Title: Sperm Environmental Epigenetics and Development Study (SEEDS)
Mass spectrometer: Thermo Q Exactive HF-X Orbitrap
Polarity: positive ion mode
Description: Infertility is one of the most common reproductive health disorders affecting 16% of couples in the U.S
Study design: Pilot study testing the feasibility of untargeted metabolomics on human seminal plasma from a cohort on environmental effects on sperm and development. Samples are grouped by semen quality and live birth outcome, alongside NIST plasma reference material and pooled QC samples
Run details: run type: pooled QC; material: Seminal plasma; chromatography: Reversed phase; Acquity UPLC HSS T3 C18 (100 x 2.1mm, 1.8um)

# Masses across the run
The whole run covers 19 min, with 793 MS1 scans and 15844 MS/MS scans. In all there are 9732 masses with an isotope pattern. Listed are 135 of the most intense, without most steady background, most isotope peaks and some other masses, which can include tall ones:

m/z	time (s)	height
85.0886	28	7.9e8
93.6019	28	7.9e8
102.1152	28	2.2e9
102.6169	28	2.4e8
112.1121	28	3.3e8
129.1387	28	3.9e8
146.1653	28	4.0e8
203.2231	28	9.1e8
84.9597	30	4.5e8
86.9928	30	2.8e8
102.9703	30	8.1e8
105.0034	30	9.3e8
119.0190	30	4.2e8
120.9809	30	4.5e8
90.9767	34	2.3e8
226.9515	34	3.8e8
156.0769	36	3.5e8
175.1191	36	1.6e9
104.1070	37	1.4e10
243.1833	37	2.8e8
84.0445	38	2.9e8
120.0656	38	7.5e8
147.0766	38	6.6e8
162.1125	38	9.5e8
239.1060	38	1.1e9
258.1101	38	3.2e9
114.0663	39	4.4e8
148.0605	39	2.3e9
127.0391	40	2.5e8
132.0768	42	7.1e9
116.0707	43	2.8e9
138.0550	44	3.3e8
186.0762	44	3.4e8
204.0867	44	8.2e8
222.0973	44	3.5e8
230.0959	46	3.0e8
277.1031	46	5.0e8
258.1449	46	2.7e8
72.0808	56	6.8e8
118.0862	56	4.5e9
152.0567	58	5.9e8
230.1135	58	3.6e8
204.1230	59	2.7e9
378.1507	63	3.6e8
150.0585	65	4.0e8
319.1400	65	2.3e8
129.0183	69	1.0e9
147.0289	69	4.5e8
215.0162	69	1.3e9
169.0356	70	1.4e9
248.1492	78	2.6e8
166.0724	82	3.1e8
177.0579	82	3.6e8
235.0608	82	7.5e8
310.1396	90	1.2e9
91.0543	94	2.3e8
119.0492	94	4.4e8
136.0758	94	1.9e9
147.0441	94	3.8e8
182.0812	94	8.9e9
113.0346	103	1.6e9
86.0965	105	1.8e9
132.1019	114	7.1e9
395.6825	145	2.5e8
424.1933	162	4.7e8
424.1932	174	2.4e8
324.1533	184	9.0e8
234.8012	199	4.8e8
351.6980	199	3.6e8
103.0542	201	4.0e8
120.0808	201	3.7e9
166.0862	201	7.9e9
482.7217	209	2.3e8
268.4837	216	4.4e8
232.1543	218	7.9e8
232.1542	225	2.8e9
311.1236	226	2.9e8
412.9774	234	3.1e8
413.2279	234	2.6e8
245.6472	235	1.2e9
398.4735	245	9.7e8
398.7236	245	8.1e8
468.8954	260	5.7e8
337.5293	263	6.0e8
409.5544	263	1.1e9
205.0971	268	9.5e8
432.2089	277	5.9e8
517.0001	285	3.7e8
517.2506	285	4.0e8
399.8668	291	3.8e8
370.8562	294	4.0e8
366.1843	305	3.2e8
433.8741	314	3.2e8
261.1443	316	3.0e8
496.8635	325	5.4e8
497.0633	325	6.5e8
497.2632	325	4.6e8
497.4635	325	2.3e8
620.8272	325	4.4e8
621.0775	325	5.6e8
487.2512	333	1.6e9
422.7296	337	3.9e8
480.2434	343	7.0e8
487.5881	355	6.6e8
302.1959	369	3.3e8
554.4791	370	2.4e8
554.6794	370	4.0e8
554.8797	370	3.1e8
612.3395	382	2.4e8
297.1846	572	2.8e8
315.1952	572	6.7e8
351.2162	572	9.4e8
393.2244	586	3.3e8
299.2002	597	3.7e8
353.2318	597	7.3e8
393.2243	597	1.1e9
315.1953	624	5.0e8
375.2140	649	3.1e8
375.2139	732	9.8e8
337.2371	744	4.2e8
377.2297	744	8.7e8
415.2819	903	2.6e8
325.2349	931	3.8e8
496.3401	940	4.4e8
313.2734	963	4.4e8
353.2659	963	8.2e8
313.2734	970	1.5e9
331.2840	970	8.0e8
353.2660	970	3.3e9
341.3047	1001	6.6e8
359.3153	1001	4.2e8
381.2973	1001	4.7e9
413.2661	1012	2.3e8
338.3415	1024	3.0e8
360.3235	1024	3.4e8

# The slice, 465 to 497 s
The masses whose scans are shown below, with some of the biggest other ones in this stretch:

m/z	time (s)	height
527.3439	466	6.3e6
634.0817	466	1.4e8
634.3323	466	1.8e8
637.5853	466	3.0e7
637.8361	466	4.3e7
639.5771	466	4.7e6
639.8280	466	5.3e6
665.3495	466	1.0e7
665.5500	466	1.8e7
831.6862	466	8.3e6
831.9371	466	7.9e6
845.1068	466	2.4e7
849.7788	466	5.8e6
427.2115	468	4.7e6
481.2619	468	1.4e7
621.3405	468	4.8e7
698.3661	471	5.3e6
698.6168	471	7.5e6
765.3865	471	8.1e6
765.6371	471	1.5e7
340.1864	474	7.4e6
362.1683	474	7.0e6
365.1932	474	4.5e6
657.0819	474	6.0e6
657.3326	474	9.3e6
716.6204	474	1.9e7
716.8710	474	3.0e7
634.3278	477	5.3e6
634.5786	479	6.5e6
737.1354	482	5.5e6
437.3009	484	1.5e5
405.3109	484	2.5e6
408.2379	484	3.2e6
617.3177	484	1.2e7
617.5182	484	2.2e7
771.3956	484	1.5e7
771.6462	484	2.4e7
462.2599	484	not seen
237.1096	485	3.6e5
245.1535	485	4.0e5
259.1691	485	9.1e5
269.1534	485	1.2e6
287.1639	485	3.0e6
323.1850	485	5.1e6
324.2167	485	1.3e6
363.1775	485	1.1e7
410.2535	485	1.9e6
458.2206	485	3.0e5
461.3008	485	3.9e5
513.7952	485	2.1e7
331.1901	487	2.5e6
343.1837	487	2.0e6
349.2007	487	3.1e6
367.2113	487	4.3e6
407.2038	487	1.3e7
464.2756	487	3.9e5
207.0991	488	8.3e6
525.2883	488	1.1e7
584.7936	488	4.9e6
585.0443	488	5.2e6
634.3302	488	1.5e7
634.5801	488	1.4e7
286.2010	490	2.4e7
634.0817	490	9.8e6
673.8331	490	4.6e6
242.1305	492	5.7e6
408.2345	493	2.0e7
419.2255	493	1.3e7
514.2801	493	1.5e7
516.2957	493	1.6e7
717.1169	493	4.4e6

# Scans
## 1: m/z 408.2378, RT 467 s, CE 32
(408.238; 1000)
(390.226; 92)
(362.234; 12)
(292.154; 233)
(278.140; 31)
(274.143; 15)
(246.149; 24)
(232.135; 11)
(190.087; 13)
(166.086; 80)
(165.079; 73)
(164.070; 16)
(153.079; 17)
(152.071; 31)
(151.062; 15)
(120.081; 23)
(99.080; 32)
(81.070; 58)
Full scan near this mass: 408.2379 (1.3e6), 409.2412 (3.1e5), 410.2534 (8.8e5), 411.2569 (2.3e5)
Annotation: Composition C22H34NO6+; not identified further.
Peak assignments: 408.238: precursor | 390.226: C22H32NO5+ (loss of H2O) | 362.234: C21H32NO4+ (loss of CH2O2) | 292.154: C16H22NO4+ | 274.143: C16H20NO3+ | 246.149: C15H20NO2+ | 190.087: C11H12NO2+ | 166.086: C9H12NO2+ | 165.079: C9H11NO2+• | 164.070: C9H10NO2+ | 152.071: C8H10NO2+ | 120.081: C8H10N+ | 99.080: C6H11O+ | 81.070: C6H9+

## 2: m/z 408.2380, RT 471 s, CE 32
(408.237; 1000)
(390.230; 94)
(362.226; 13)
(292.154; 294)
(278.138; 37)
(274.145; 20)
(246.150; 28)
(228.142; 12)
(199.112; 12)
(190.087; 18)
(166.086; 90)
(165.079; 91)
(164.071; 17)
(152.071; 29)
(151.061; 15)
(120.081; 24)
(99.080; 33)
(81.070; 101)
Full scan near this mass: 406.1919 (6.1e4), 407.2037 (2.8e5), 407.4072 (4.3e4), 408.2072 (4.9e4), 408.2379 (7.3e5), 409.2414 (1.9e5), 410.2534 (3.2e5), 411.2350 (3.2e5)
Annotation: Composition C22H34NO6+; not identified further.
Peak assignments: 408.237: precursor | 292.154: C16H22NO4+ | 278.138: C15H20NO4+ | 199.112: C14H15O+ | 190.087: C11H12NO2+ | 166.086: C9H12NO2+ | 165.079: C9H11NO2+• | 164.071: C9H10NO2+ | 152.071: C8H10NO2+ | 120.081: C8H10N+ | 99.080: C6H11O+ | 81.070: C6H9+

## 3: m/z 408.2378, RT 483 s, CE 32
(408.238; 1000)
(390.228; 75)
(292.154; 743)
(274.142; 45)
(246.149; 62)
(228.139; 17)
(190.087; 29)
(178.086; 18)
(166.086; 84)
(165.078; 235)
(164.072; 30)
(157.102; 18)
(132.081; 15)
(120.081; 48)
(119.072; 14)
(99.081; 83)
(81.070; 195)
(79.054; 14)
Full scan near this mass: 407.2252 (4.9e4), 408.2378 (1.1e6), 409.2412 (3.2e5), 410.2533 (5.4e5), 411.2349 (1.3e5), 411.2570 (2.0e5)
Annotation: Composition C22H34NO6+; not identified further.
Peak assignments: 408.238: precursor | 390.228: C22H32NO5+ (loss of H2O) | 292.154: C16H22NO4+ | 246.149: C15H20NO2+ | 166.086: C9H12NO2+ | 165.078: C9H11NO2+• | 120.081: C8H10N+ | 99.081: C6H11O+ | 81.070: C6H9+

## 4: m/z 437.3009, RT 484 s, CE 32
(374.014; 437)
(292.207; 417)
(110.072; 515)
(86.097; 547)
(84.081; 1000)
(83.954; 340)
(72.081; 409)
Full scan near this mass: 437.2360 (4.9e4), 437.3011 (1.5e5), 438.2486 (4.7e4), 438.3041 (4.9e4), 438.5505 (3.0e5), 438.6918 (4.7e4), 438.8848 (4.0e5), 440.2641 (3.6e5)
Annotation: Tentative composition C24H41N2O5+. A better scan would help confirm this.
Peak assignments: 292.207: C21H26N+ | 86.097: C5H12N+ | 84.081: C5H10N+ | 72.081: C4H10N+

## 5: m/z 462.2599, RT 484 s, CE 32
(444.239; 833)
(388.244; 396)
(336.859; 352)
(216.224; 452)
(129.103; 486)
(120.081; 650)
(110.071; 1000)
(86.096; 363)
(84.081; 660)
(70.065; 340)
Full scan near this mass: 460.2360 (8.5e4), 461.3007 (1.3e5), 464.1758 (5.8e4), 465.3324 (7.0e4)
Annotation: Tentative composition C24H36N3O6+.
Peak assignments: 129.103: C6H13N2O+ | 120.081: C8H10N+ | 110.071: C5H8N3+ | 86.096: C5H12N+ | 84.081: C5H10N+ | 70.065: C4H8N+

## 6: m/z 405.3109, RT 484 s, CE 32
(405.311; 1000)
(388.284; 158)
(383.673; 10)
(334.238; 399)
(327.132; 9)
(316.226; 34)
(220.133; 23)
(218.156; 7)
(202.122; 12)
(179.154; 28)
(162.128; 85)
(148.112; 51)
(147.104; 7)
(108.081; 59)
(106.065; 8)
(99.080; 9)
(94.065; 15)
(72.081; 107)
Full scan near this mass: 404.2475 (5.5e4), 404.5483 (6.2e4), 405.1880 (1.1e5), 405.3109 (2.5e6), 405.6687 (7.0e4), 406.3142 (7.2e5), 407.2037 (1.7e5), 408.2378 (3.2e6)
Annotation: Composition C24H41N2O3+; not identified further.
Peak assignments: 405.311: precursor | 388.284: C24H38NO3+ (loss of NH3) | 334.238: C20H32NO3+ (loss of C4H9N) | 316.226: C20H30NO2+ (loss of C4H11NO) | 220.133: C13H18NO2+ | 179.154: C11H19N2+ | 162.128: C11H16N+ | 148.112: C10H14N+ | 108.081: C7H10N+ | 72.081: C4H10N+

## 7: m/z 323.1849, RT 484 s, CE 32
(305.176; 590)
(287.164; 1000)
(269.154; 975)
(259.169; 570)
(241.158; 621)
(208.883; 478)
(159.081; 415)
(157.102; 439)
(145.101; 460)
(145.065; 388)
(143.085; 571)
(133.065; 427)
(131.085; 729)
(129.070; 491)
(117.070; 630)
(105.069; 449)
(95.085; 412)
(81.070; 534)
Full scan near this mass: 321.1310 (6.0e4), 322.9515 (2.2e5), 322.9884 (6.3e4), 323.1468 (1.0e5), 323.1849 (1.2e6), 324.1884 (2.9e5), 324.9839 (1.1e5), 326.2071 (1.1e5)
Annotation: Composition C18H27O5+; not identified further.
Peak assignments: 305.176: C18H25O4+ (loss of H2O) | 287.164: C18H23O3+ (loss of 2 H2O) | 269.154: C18H21O2+ (loss of 3 H2O) | 259.169: C17H23O2+ (loss of CH2O2 + H2O) | 241.158: C17H21O+ | 159.081: C11H11O+ | 157.102: C12H13+ | 145.101: C11H13+ | 145.065: C10H9O+ | 143.085: C11H11+ | 133.065: C9H9O+ | 131.085: C10H11+ | 129.070: C10H9+ | 117.070: C9H9+ | 105.069: C8H9+ | 95.085: C7H11+ | 81.070: C6H9+

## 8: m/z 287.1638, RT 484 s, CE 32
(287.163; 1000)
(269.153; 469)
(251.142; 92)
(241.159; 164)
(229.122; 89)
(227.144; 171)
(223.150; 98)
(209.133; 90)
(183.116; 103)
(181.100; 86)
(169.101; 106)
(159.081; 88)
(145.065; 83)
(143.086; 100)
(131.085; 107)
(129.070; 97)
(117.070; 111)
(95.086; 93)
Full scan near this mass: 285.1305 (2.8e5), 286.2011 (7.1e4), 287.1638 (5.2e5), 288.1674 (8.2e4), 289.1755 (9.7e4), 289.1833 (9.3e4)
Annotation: Appears at about the same time as scan 7, which has this ion among its fragments, so it may be a piece formed before the scan. Without that clue: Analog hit: Prostaglandin E2 | CCCCCC(O)C=CC1C(O)CC(=O)C1CC=CCCCC(=O)O | [M+H-2H2O]+ | delta -30.0470 | -C2H6. 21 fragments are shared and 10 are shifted. Ion formula C18H23O3+. The formula is firmer than the structure.
Peak assignments: 287.163: precursor | 269.153: C18H21O2+ (loss of H2O) | 241.159: C17H21O+ (loss of CH2O2) | 227.144: C16H19O+ (loss of C2H4O2) | 209.133: C16H17+ (loss of C2H6O3) | 183.116: C14H15+ | 169.101: C13H13+ | 159.081: C11H11O+ | 145.065: C10H9O+ | 143.086: C11H11+ | 131.085: C10H11+ | 129.070: C10H9+ | 117.070: C9H9+ | 95.086: C7H11+

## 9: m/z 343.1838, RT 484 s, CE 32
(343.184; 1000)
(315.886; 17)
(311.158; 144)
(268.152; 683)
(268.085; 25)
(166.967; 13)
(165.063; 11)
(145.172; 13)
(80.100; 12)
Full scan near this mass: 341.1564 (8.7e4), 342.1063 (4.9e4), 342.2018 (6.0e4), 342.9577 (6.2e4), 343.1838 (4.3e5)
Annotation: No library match. No formula scored well. Losses from the precursor: CH4O to 311.158, C2H5NO2 to 268.152.

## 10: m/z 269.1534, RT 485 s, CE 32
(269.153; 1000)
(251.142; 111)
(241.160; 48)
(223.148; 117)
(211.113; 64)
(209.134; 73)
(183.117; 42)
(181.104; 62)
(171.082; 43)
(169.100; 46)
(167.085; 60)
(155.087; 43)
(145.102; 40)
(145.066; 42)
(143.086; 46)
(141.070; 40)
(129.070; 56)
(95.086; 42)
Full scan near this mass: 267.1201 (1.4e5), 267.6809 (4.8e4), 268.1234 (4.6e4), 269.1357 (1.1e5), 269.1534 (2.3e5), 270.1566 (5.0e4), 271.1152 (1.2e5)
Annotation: Appears at about the same time as scan 7, whose fragments include this mass, so it may be a piece formed before the scan. Going by this scan only: Composition C18H21O2+; not identified further.
Peak assignments: 269.153: precursor | 251.142: C18H19O+ (loss of H2O) | 223.148: C17H19+ (loss of CH2O2) | 211.113: C15H15O+ (loss of C3H6O) | 183.117: C14H15+ (loss of C4H6O2) | 167.085: C13H11+ | 145.102: C11H13+ | 145.066: C10H9O+ | 143.086: C11H11+ | 141.070: C11H9+ | 129.070: C10H9+ | 95.086: C7H11+

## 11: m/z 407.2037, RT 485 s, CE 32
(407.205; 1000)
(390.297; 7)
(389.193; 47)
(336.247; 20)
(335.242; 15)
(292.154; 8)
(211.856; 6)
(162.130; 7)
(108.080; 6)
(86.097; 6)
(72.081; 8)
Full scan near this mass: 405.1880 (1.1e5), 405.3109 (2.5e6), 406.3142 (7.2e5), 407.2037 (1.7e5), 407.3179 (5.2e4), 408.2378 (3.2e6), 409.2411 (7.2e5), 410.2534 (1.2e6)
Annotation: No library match. No formula scored well. Losses from the precursor: H2O to 389.193. Small ions: 86.097 C5H12N+, 72.081 C4H10N+.

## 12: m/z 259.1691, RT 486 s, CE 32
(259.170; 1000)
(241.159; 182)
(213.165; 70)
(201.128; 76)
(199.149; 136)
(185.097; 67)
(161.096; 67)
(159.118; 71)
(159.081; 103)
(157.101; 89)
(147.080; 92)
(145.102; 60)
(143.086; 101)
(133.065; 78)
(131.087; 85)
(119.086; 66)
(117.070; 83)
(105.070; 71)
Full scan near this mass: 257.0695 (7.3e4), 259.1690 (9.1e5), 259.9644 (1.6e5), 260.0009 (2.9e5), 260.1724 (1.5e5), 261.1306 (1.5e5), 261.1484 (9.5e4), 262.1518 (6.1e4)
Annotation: Comes out with scan 7, whose fragments include this mass, so it may be a piece formed before the scan. From this scan alone: Composition C17H23O2+; not identified further.
Peak assignments: 259.170: precursor | 241.159: C17H21O+ (loss of H2O) | 213.165: C16H21+ (loss of CH2O2) | 201.128: C14H17O+ (loss of C3H6O) | 199.149: C15H19+ (loss of C2H4O2) | 185.097: C13H13O+ (loss of C4H10O) | 161.096: C11H13O+ (loss of C6H10O) | 159.118: C12H15+ | 159.081: C11H11O+ | 157.101: C12H13+ | 147.080: C10H11O+ | 145.102: C11H13+ | 143.086: C11H11+ | 133.065: C9H9O+ | 119.086: C9H11+ | 117.070: C9H9+ | 105.070: C8H9+

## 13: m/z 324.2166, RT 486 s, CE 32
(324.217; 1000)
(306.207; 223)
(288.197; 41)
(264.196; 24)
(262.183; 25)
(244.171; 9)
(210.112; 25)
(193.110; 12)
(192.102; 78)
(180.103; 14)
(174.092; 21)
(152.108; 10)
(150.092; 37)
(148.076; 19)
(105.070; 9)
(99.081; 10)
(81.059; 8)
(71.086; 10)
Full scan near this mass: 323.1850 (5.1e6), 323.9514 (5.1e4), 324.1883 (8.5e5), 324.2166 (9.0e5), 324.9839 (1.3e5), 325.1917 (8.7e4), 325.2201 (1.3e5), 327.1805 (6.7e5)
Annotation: Composition C18H30NO4+; not identified further.
Peak assignments: 324.217: precursor | 306.207: C18H28NO3+ (loss of H2O) | 288.197: C18H26NO2+ (loss of 2 H2O) | 264.196: C16H26NO2+ (loss of C2H4O2) | 210.112: C11H16NO3+ | 192.102: C11H14NO2+ | 180.103: C10H14NO2+ | 174.092: C11H12NO+ | 152.108: C9H14NO+ | 150.092: C9H12NO+ | 148.076: C9H10NO+ | 105.070: C8H9+ | 99.081: C6H11O+ | 71.086: C5H11+

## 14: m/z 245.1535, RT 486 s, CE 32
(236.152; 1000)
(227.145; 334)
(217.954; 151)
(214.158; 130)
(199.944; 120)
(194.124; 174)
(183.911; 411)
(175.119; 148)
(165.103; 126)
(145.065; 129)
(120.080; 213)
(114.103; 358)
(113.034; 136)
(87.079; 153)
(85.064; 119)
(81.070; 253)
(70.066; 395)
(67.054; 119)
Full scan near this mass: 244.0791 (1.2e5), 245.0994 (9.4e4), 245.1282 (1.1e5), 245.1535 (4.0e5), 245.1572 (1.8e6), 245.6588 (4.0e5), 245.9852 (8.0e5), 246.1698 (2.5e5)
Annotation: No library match. No formula scored well. Small ions: 114.103 C5H12N3+, 85.064 C5H9O+, 81.070 C6H9+, 70.066 C4H8N+, 67.054 C5H7+. The spectrum may be mixed.

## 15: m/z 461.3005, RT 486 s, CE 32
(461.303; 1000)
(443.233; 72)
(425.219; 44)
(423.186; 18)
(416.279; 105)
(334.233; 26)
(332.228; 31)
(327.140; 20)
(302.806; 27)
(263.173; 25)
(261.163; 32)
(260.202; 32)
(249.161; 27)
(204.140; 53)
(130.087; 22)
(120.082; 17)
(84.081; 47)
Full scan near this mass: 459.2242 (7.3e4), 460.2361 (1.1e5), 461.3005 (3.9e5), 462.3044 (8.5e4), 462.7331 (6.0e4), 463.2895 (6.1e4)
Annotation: Tentative composition C26H41N2O5+. A better scan would help confirm this.

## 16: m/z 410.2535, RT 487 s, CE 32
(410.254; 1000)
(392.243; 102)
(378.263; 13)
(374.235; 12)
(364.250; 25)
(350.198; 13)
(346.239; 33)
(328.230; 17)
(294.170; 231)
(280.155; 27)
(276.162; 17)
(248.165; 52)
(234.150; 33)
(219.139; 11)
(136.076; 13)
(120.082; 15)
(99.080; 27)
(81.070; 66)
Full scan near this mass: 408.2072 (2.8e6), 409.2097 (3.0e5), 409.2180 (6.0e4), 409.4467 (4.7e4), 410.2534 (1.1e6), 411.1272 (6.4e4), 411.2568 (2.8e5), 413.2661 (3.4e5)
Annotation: Composition C22H36NO6+; not identified further.
Peak assignments: 410.254: precursor | 392.243: C22H34NO5+ (loss of H2O) | 364.250: C21H34NO4+ (loss of CH2O2) | 350.198: C19H28NO5+ (loss of C3H8O) | 346.239: C21H32NO3+ (loss of CH2O2 + H2O) | 294.170: C16H24NO4+ | 280.155: C15H22NO4+ | 248.165: C15H22NO2+ | 136.076: C8H10NO+ | 120.082: C8H10N+ | 99.080: C6H11O+ | 81.070: C6H9+

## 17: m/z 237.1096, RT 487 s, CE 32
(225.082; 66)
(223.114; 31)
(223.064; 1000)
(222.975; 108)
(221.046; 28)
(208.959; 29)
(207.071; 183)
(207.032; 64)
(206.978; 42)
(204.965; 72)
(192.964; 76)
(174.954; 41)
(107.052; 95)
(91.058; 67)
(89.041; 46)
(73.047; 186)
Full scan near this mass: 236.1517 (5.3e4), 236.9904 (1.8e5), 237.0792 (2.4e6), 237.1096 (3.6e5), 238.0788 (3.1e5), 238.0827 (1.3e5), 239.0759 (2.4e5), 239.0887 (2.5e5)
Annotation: Likely siloxane background ion. The spectrum may be mixed.

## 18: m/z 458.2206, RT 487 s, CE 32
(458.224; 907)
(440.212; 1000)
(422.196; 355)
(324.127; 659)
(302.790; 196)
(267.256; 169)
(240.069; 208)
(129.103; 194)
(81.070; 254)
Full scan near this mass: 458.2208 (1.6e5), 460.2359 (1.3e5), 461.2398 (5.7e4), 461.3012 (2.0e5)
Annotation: Tentative composition C22H36NO7S+. A better scan would help confirm this.
Peak assignments: 458.224: precursor | 440.212: C22H34NO6S+ (loss of H2O) | 324.127: C16H22NO4S+ | 240.069: C11H14NO3S+ | 81.070: C6H9+

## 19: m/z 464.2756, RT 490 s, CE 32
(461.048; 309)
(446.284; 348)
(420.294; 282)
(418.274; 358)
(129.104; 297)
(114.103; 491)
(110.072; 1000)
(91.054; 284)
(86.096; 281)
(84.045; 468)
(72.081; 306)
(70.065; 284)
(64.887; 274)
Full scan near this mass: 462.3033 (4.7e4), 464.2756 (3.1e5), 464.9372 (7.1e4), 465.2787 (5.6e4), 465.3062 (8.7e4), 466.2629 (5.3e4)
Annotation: Ion C24H38N3O6+, likely [M+H]+ of C24H37N3O6; structure open. A better scan would help confirm this.
Peak assignments: 114.103: C5H12N3+ | 110.072: C5H8N3+ | 91.054: C7H7+ | 86.096: C5H12N+ | 84.045: C4H6NO+ | 72.081: C4H10N+ | 70.065: C4H8N+

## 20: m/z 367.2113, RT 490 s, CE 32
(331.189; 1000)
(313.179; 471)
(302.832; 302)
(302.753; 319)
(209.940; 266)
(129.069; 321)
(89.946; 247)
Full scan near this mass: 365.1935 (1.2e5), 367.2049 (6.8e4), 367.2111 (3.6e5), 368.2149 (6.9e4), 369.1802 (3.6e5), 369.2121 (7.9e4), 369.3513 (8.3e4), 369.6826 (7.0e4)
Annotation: Tentative composition C20H31O6+.

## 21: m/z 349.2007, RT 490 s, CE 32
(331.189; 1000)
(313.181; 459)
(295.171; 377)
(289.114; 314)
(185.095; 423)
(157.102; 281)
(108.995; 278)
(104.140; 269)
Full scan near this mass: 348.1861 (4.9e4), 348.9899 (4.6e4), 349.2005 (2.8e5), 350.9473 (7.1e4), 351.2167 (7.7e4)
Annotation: Composition C20H29O5+; not identified further.

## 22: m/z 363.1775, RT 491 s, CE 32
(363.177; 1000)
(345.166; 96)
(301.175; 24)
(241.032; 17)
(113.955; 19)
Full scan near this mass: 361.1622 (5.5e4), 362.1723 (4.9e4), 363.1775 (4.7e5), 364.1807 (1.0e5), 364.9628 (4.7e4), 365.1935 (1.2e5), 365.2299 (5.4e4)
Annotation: Composition C18H28NaO6+; not identified further. A better scan would help confirm this.

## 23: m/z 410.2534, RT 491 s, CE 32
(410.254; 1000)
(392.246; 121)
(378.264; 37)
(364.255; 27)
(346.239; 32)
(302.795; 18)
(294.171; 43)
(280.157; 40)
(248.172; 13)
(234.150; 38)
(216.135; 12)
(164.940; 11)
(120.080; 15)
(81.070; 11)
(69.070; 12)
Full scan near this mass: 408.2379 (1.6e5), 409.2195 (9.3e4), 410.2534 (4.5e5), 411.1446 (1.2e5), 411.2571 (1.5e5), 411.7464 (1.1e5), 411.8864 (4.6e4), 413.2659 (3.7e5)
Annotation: Composition C22H36NO6+; not identified further. A better scan would help confirm this.

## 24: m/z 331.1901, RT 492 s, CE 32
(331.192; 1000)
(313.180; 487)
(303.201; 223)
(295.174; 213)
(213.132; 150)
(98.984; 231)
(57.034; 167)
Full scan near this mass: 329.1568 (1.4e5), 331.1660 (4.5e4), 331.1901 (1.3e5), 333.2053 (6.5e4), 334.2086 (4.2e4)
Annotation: Composition C20H27O4+; not identified further.

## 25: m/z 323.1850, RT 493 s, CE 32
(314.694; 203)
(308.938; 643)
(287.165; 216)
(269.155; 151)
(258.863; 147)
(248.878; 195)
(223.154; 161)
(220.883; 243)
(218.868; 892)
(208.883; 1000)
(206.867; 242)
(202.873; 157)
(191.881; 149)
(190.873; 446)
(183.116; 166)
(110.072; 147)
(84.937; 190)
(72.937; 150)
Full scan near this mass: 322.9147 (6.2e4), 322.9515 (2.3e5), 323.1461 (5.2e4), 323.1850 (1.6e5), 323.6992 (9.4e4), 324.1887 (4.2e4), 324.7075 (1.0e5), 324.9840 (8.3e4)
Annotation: Tentative composition C18H27O5+. Some main peaks are unassigned, so the spectrum may be mixed. The spectrum may be mixed.

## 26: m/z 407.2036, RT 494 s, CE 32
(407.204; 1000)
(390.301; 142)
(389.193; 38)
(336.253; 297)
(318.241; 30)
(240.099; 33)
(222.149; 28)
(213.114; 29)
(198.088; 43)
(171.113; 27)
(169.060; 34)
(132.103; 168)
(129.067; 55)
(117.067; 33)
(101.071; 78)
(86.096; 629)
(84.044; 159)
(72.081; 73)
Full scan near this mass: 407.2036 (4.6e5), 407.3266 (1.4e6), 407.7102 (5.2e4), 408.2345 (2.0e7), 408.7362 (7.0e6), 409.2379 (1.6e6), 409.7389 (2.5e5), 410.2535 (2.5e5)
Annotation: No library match. No formula scored well. Small ions: 132.103 C6H14NO2+, 101.071 C4H9N2O+, 86.096 C5H12N+, 84.044 C4H6NO+, 72.081 C4H10N+. The spectrum may be mixed.

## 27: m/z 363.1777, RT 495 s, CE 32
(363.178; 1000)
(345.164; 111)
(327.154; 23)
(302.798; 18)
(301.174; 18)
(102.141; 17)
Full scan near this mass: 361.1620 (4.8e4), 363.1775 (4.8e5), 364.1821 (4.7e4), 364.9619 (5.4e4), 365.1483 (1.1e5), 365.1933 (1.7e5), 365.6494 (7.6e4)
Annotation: Tentative composition C18H28NaO6+.

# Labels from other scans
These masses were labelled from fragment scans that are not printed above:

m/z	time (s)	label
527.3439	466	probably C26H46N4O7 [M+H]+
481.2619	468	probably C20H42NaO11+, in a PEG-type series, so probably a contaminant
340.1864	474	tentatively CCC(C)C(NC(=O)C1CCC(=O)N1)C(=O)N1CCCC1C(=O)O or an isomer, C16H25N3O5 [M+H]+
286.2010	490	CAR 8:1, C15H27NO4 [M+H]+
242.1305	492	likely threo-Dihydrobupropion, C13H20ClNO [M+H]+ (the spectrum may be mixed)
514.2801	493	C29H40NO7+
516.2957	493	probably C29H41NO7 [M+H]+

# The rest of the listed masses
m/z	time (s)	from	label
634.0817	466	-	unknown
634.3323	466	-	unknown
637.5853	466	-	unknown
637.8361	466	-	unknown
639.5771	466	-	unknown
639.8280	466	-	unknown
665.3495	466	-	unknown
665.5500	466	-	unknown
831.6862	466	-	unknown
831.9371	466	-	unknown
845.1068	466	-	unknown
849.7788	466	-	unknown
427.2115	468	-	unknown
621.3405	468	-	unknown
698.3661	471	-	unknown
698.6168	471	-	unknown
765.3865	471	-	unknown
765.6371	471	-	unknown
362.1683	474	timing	probably [M+Na]+ of the molecule that gives 340.1864 (tentatively CCC(C)C(NC(=O)C1CCC(=O)N1)C(=O)N1CCCC1C(=O)O or an isomer)
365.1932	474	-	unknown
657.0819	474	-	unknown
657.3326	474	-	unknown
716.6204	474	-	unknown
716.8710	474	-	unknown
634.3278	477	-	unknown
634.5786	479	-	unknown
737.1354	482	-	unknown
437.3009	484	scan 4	tentatively C24H41N2O5+
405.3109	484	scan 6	C24H41N2O3+
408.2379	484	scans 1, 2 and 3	C22H34NO6+
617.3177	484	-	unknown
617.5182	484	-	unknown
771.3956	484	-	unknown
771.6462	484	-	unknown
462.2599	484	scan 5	tentatively C24H36N3O6+ (not in the survey scan, so doubtful)
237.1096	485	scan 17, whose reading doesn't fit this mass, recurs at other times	unknown (perhaps background, or a peak's tail)
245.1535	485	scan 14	unknown
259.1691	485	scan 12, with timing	C17H23O2+, probably an in-source fragment of the molecule that gives 323.1850 (C18H27O5+)
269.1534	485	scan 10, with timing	C18H21O2+, probably an in-source fragment of the molecule that gives 323.1850 (C18H27O5+)
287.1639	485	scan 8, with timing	C18H23O3+, probably an in-source fragment of the molecule that gives 323.1850 (C18H27O5+)
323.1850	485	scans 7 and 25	C18H27O5+
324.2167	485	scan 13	C18H30NO4+
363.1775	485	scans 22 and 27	probably C18H28NaO6+
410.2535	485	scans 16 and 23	C22H36NO6+
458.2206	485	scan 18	tentatively C22H36NO7S+
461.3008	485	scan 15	tentatively C26H41N2O5+
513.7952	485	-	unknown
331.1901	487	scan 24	probably C20H27O4+
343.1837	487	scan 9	unknown
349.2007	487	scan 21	probably C20H29O5+
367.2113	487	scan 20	tentatively C20H31O6+
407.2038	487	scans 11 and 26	unknown
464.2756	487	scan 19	probably C24H37N3O6 [M+H]+
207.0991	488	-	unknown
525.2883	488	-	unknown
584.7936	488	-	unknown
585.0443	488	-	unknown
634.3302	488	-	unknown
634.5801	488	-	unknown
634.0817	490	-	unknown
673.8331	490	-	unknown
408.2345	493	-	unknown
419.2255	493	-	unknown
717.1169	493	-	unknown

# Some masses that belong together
- At 474 s, 2 masses probably come from one molecule, tentatively CCC(C)C(NC(=O)C1CCC(=O)N1)C(=O)N1CCCC1C(=O)O or an isomer (C16H25N3O5): 340.1864 [M+H]+ and 362.1683 [M+Na]+.